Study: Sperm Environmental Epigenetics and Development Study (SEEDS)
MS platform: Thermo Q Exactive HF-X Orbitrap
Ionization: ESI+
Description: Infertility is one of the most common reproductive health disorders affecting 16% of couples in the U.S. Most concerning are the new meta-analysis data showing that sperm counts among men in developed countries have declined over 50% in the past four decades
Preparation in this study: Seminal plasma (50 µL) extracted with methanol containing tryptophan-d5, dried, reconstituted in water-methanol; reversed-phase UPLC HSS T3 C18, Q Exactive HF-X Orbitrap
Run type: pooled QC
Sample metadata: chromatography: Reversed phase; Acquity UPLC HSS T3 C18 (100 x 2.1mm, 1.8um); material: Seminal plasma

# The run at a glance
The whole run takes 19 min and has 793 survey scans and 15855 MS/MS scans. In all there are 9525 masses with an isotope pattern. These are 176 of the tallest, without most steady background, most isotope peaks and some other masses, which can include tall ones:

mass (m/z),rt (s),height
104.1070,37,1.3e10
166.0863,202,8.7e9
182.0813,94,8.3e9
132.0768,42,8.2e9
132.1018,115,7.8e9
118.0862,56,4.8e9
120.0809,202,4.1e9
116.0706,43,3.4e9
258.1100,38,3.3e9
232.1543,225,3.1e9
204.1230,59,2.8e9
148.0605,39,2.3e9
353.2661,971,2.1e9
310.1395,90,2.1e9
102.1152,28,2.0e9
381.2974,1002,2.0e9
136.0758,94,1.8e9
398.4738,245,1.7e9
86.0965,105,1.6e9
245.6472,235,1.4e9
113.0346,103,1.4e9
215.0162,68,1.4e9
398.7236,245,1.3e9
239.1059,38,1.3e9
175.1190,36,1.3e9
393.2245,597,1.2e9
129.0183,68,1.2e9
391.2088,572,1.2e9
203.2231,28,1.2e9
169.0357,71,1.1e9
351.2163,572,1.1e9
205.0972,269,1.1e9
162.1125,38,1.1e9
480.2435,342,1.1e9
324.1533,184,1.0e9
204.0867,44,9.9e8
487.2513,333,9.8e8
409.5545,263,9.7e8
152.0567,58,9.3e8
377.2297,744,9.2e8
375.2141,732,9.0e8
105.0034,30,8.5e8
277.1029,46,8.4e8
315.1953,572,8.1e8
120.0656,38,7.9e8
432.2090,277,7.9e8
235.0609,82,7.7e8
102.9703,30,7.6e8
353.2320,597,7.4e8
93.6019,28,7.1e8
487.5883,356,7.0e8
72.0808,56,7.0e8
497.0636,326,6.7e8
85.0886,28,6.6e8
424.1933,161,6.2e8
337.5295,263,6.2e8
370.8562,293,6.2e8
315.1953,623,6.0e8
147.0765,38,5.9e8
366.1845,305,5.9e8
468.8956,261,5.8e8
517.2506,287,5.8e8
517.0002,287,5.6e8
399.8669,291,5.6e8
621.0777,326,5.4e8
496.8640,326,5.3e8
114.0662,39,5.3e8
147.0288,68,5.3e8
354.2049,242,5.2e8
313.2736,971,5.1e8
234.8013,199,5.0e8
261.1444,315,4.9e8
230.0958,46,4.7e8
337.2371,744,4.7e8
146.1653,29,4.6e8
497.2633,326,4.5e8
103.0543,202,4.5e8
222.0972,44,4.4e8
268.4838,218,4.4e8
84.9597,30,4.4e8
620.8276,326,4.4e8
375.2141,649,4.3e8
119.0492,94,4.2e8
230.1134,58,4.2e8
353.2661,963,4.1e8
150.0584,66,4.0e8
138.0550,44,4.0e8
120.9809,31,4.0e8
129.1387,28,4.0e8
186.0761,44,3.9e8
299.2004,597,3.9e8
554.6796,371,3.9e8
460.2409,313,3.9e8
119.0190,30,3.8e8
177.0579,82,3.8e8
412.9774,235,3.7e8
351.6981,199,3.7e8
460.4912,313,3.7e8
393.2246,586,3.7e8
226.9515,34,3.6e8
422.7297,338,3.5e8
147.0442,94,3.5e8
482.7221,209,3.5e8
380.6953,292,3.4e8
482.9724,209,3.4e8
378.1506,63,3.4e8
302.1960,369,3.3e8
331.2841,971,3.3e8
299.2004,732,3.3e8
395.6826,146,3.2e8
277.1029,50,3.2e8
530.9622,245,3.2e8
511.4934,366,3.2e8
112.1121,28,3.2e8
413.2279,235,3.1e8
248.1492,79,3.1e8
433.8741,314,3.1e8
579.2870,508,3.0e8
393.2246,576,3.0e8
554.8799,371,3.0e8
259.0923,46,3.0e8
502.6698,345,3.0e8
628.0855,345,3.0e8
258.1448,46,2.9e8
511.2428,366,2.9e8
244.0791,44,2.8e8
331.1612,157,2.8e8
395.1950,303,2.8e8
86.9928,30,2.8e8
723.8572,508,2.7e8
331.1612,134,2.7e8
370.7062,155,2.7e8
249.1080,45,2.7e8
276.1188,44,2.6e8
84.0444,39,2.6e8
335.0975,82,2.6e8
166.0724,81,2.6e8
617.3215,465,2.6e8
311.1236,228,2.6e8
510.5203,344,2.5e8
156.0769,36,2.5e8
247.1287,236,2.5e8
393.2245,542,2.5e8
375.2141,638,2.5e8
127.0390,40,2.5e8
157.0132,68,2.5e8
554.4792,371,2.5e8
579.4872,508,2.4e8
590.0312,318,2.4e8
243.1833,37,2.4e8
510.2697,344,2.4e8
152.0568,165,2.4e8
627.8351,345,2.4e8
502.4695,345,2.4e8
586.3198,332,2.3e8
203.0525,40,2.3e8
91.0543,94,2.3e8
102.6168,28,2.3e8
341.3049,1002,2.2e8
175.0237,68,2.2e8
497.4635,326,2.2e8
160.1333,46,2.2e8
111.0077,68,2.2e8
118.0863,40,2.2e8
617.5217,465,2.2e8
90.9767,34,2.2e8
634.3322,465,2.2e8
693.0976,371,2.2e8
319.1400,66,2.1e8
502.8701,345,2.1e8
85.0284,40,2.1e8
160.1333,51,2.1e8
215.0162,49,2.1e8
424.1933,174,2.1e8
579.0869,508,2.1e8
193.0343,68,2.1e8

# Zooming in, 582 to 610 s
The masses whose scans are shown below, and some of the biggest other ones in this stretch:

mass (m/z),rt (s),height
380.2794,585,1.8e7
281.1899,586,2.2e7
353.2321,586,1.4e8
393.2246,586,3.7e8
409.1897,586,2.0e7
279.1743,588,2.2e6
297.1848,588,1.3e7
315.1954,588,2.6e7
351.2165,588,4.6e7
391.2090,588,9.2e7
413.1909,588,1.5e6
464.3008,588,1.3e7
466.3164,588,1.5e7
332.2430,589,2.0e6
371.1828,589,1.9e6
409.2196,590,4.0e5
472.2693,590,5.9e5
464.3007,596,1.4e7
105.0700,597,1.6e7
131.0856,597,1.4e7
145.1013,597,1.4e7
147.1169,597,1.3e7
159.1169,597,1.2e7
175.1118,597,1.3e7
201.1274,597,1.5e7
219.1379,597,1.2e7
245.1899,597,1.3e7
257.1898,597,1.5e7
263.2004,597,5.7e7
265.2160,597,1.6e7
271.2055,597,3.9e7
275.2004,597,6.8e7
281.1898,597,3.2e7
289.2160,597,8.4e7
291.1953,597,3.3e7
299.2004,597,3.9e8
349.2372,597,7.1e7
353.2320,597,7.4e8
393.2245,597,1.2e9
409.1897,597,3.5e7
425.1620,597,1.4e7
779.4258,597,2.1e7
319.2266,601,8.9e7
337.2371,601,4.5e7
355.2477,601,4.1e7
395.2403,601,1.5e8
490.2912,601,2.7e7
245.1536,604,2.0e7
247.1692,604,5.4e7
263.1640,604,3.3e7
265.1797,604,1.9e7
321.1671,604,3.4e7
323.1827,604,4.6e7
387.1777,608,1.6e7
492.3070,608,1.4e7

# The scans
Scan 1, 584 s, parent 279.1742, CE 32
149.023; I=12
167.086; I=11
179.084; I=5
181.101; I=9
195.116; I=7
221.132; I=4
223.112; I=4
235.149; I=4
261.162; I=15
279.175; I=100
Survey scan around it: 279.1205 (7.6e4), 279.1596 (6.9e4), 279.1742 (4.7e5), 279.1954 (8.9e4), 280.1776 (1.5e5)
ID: The ion is C20H23O+. Confidence 0.97.
Fragment ions: 167.086: C13H11+ (loss of C7H12O); 181.101: C14H13+ (loss of C6H10O); 195.116: C15H15+ (loss of C5H8O); 223.112: C16H15O+ (loss of C4H8); 235.149: C18H19+ (loss of C2H4O); 279.175: precursor

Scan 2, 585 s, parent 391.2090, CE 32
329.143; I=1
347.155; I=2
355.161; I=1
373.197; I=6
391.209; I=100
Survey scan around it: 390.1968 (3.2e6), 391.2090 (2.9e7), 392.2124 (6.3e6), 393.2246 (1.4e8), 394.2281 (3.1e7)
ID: Ion formula probably C20H32NaO6+.

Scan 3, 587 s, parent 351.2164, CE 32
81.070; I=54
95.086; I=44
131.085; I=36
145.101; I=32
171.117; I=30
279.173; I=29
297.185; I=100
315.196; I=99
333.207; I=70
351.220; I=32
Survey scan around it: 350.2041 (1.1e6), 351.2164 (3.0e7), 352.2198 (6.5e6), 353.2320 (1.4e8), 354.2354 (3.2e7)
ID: Likely formula C20H30O5 ([M+H]+, ion C20H31O5+). Confidence 0.75.
Fragment ions: 81.070: C6H9+; 95.086: C7H11+; 131.085: C10H11+; 145.101: C11H13+; 171.117: C13H15+ (loss of C7H16O5); 297.185: C20H25O2+ (loss of 3 H2O); 315.196: C20H27O3+ (loss of 2 H2O); 333.207: C20H29O4+ (loss of H2O); 351.220: precursor

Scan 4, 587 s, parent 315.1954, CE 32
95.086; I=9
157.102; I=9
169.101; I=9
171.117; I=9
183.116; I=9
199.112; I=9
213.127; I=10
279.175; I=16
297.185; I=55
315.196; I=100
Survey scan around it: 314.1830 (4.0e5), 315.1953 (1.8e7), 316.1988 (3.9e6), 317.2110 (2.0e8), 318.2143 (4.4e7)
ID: The ion is C20H27O3+. Confidence 1.00.
Fragment ions: 95.086: C7H11+; 157.102: C12H13+ (loss of C8H14O3); 169.101: C13H13+ (loss of C7H14O3); 171.117: C13H15+ (loss of C7H12O3); 183.116: C14H15+ (loss of C6H12O3); 199.112: C14H15O+ (loss of C6H12O2); 213.127: C15H17O+ (loss of C5H10O2); 279.175: C20H23O+ (loss of 2 H2O); 297.185: C20H25O2+ (loss of H2O); 315.196: precursor

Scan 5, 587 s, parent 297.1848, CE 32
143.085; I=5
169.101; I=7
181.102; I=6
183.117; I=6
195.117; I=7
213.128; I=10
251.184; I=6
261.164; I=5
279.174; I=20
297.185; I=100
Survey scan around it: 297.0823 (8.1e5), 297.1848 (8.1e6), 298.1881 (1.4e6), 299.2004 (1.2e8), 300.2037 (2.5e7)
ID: Elutes with scan 3, which has this ion among its fragments, so it may be a piece formed before the scan. Going by this scan only: The ion is C20H25O2+. Confidence 1.00.
Fragment ions: 143.085: C11H11+ (loss of C9H14O2); 169.101: C13H13+ (loss of C7H12O2); 181.102: C14H13+ (loss of C6H12O2); 183.117: C14H15+ (loss of C6H10O2); 195.117: C15H15+ (loss of C5H10O2); 213.128: C15H17O+ (loss of C5H8O); 261.164: C20H21+ (loss of 2 H2O); 279.174: C20H23O+ (loss of H2O); 297.185: precursor

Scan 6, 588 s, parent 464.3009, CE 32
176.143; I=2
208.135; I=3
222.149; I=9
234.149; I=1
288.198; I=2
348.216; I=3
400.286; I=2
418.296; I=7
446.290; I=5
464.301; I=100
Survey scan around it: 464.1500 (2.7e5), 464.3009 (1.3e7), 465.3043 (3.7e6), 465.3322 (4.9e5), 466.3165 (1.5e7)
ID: Likely formula C26H41NO6 ([M+H]+, ion C26H42NO6+). Confidence 0.75.
Fragment ions: 176.143: C12H18N+; 222.149: C13H20NO2+; 234.149: C14H20NO2+; 400.286: C25H38NO3+ (loss of CH2O2 + H2O); 418.296: C25H40NO4+ (loss of CH2O2); 446.290: C26H40NO5+ (loss of H2O); 464.301: precursor

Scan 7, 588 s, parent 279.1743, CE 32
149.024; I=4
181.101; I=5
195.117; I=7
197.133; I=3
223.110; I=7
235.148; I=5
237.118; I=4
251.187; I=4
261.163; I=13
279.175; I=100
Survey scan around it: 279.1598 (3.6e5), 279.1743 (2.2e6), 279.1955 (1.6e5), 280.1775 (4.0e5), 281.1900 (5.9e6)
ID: The ion is C20H23O+. This ion alone may not settle the call. Confidence 0.98.
Fragment ions: 181.101: C14H13+ (loss of C6H10O); 195.117: C15H15+ (loss of C5H8O); 197.133: C15H17+ (loss of C5H6O); 235.148: C18H19+ (loss of C2H4O); 261.163: C20H21+ (loss of H2O); 279.175: precursor

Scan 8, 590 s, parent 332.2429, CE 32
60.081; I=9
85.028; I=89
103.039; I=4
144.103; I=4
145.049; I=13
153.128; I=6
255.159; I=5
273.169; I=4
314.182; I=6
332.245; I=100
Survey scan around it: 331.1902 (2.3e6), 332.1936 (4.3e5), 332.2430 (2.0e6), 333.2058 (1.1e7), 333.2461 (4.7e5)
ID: Fragments are those of a acylcarnitine. Mass fits CAR 10:0;O, C17H33NO5, as [M+H]+.
Fragment ions: 60.081: C3H10N+; 85.028: C4H5O2+; 103.039: C4H7O3+; 144.103: C7H14NO2+ (loss of C10H20O3); 145.049: C6H9O4+ (loss of C11H25NO); 153.128: C10H17O+ (loss of C7H17NO4); 255.159: C14H23O4+; 273.169: C14H25O5+ (loss of C3H9N); 332.245: precursor

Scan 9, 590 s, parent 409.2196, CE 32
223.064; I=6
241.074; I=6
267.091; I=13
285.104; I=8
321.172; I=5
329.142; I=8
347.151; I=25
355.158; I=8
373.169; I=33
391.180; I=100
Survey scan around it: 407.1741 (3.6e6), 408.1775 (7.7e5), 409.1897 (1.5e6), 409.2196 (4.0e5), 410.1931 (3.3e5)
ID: Ion formula probably C20H34NaO7+. This ion alone may not settle the call. The spectrum may be mixed.

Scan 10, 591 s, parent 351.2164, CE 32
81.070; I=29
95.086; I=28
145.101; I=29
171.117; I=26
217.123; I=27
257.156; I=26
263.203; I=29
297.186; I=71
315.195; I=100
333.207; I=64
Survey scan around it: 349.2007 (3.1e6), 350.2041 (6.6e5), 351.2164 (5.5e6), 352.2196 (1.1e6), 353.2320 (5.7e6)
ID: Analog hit: Prostaglandin E2 | CCCCCC(O)C=CC1C(O)CC(=O)C1CC=CCCCC(=O)O | [M+H-H2O]+ | delta +15.9949 | +O. (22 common, 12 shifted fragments) Ion formula C20H31O5+. The scaffold is a hypothesis.
Fragment ions: 81.070: C6H9+; 95.086: C7H11+; 145.101: C11H13+; 171.117: C13H15+ (loss of C7H16O5); 217.123: C14H17O2+ (loss of C6H14O3); 297.186: C20H25O2+ (loss of 3 H2O); 315.195: C20H27O3+ (loss of 2 H2O); 333.207: C20H29O4+ (loss of H2O)

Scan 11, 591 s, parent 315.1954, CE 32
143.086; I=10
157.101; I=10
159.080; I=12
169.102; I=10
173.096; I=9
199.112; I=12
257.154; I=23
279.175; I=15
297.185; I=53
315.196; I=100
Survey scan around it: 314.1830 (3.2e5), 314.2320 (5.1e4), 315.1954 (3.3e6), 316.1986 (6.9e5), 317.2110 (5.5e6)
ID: The ion is C20H27O3+. Confidence 1.00.
Fragment ions: 143.086: C11H11+ (loss of C9H16O3); 157.101: C12H13+ (loss of C8H14O3); 159.080: C11H11O+ (loss of C9H16O2); 169.102: C13H13+ (loss of C7H14O3); 173.096: C12H13O+ (loss of C8H14O2); 199.112: C14H15O+ (loss of C6H12O2); 257.154: C17H21O2+ (loss of C3H6O); 279.175: C20H23O+ (loss of 2 H2O); 297.185: C20H25O2+ (loss of H2O); 315.196: precursor

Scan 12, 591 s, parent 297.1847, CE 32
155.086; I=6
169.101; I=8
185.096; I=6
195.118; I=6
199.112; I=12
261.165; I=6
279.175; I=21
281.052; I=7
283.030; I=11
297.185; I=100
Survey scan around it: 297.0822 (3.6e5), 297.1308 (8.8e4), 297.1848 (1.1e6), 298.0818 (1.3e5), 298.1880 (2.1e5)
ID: Appears at about the same time as scan 3, whose fragments include this mass, so it may be a piece formed before the scan. Without that clue: The ion is C20H25O2+. Confidence 1.00.
Fragment ions: 155.086: C12H11+ (loss of C8H14O2); 169.101: C13H13+ (loss of C7H12O2); 185.096: C13H13O+ (loss of C7H12O); 195.118: C15H15+ (loss of C5H10O2); 199.112: C14H15O+ (loss of C6H10O); 279.175: C20H23O+ (loss of H2O); 297.185: precursor

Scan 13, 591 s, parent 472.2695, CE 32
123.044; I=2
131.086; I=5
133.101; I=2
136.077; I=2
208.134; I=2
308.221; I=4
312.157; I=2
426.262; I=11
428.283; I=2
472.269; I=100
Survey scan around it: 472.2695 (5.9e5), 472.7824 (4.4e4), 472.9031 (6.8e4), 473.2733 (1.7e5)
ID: Likely formula C27H37NO6 ([M+H]+, ion C27H38NO6+). Confidence 0.98.
Fragment ions: 123.044: C7H7O2+; 131.086: C10H11+; 133.101: C10H13+; 208.134: C12H18NO2+; 308.221: C18H30NO3+ (loss of C9H8O3); 312.157: C16H24O6+•; 472.269: precursor

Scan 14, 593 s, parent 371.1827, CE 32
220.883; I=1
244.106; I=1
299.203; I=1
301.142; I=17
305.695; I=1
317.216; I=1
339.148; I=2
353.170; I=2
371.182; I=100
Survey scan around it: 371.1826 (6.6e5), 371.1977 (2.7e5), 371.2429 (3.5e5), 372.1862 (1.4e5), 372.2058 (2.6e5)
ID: Ion formula probably C20H28NaO5+. This scan alone may not settle the call. Confidence 0.75. The spectrum may be mixed.
Fragment ions: 301.142: C16H22NaO4+ (loss of C4H6O); 371.182: precursor

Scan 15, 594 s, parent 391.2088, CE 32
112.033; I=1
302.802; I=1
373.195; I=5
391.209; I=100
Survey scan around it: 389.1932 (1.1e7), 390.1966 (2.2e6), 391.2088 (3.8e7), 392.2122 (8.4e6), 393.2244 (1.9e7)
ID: The ion is C20H32NaO6+. This scan alone may not settle the call.

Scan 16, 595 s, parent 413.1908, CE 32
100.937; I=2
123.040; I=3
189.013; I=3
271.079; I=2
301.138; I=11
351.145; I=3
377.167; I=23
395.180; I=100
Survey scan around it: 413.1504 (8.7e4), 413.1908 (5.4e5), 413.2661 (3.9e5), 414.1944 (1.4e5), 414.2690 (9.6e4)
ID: Precursor loses H2O to 395.180.

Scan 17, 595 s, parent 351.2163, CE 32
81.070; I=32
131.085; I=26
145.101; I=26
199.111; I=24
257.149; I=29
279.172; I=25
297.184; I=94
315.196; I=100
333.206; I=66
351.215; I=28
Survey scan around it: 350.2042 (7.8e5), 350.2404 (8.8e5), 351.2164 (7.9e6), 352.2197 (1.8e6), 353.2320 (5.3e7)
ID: The ion is C20H31O5+. Confidence 1.00.
Fragment ions: 81.070: C6H9+; 131.085: C10H11+; 145.101: C11H13+; 297.184: C20H25O2+ (loss of 3 H2O); 315.196: C20H27O3+ (loss of 2 H2O); 333.206: C20H29O4+ (loss of H2O); 351.215: precursor

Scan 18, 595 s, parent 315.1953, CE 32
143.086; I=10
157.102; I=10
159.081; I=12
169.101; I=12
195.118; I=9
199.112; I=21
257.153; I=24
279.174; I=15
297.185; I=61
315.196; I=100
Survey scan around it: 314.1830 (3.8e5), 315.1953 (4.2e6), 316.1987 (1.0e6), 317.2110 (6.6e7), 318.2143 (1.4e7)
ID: The ion is C20H27O3+. Confidence 1.00.
Fragment ions: 143.086: C11H11+ (loss of C9H16O3); 157.102: C12H13+ (loss of C8H14O3); 159.081: C11H11O+ (loss of C9H16O2); 169.101: C13H13+ (loss of C7H14O3); 199.112: C14H15O+ (loss of C6H12O2); 279.174: C20H23O+ (loss of 2 H2O); 297.185: C20H25O2+ (loss of H2O); 315.196: precursor

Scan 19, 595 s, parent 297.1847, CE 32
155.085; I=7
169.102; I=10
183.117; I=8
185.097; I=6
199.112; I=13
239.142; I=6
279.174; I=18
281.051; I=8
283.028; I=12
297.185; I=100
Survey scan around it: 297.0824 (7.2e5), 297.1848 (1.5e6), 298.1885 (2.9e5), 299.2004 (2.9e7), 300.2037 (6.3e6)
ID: Comes out with scan 3, which has this ion among its fragments, so it may be a piece broken off in the ion source. From this scan alone: The ion is C20H25O2+. Confidence 1.00.
Fragment ions: 155.085: C12H11+ (loss of C8H14O2); 169.102: C13H13+ (loss of C7H12O2); 183.117: C14H15+ (loss of C6H10O2); 185.097: C13H13O+ (loss of C7H12O); 199.112: C14H15O+ (loss of C6H10O); 279.174: C20H23O+ (loss of H2O); 297.185: precursor

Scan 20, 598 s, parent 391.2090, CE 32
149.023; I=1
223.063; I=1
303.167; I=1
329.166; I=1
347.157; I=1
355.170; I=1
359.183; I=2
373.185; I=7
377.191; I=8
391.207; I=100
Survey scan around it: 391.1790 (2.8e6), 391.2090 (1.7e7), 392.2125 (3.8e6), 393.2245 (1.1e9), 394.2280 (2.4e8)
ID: The ion is C20H32NaO6+. This scan alone may not settle the call.

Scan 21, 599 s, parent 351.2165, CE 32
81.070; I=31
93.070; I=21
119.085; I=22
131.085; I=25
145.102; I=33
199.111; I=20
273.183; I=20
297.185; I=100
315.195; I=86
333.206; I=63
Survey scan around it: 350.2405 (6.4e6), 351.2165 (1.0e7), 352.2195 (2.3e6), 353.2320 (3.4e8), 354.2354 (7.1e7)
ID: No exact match. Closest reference: PGB1, CCCCCC(O)C=CC1=C(CCCCCCC(=O)O)C(=O)CC1 ([M+H]+ 337.2373), shifted by +13.9793 (+O -H2). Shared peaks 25, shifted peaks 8. Formula C20H30O5, [M+H]+. The formula is firmer than the structure.
Fragment ions: 81.070: C6H9+; 93.070: C7H9+; 119.085: C9H11+; 131.085: C10H11+; 145.102: C11H13+; 297.185: C20H25O2+ (loss of 3 H2O); 315.195: C20H27O3+ (loss of 2 H2O); 333.206: C20H29O4+ (loss of H2O)

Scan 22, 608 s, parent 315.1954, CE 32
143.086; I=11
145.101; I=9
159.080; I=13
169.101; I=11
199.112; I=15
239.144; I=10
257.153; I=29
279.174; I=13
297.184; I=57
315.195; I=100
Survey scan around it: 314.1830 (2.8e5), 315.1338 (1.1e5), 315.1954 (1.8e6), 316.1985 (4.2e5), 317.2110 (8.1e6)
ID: The ion is C20H27O3+. Confidence 1.00.
Fragment ions: 143.086: C11H11+ (loss of C9H16O3); 145.101: C11H13+ (loss of C9H14O3); 159.080: C11H11O+ (loss of C9H16O2); 169.101: C13H13+ (loss of C7H14O3); 199.112: C14H15O+ (loss of C6H12O2); 239.144: C17H19O+ (loss of C3H8O2); 257.153: C17H21O2+ (loss of C3H6O); 279.174: C20H23O+ (loss of 2 H2O); 297.184: C20H25O2+ (loss of H2O); 315.195: precursor

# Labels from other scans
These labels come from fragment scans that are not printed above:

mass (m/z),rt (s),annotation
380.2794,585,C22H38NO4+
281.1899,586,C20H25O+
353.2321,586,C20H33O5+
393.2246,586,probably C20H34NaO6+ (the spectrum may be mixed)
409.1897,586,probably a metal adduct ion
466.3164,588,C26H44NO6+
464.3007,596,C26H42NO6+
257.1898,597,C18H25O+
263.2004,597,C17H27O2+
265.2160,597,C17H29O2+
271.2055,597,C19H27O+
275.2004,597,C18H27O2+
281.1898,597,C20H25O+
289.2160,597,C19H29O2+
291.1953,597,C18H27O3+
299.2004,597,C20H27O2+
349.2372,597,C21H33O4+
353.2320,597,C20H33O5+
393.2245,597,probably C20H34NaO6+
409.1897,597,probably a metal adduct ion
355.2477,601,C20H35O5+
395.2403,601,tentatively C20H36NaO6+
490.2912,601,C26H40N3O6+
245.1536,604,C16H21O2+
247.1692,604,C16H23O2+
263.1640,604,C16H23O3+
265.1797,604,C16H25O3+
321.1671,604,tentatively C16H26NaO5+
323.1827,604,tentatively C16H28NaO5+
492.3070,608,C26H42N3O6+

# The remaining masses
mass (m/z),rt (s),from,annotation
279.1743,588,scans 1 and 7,C20H23O+
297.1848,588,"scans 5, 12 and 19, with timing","C20H25O2+, probably an in-source fragment of the molecule that gives 351.2165 (C20H30O5)"
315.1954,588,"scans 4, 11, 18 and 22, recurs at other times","C20H27O3+ (perhaps background, or a peak's tail)"
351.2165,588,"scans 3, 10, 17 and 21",probably C20H30O5 [M+H]+
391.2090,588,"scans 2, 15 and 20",tentatively C20H32NaO6+
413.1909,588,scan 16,not assigned
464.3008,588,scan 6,probably C26H41NO6 [M+H]+
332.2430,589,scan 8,"CAR 10:0;O, C17H33NO5 [M+H]+"
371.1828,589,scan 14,tentatively C20H28NaO5+ (the spectrum may be mixed)
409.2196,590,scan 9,tentatively C20H34NaO7+ (the spectrum may be mixed)
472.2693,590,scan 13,probably C27H37NO6 [M+H]+
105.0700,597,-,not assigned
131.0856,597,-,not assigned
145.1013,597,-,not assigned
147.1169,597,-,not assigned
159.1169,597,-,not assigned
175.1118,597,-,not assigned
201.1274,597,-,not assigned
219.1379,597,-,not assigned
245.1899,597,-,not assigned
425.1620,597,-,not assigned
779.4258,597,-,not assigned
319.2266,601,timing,probably [M+H-2H2O]+ of the molecule that gives 355.2477 (C20H34O5)
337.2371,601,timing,probably [M+H-H2O]+ of the molecule that gives 355.2477 (C20H34O5)
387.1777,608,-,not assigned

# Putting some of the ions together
- At 588 s, 2 masses probably come from one molecule, C20H30O5: 351.2165 [M+H]+ and 297.1848 fragment.
- At 601 s, 3 masses probably come from one molecule, C20H34O5: 355.2477 [M+H]+, 337.2371 [M+H-H2O]+ and 319.2266 [M+H-2H2O]+.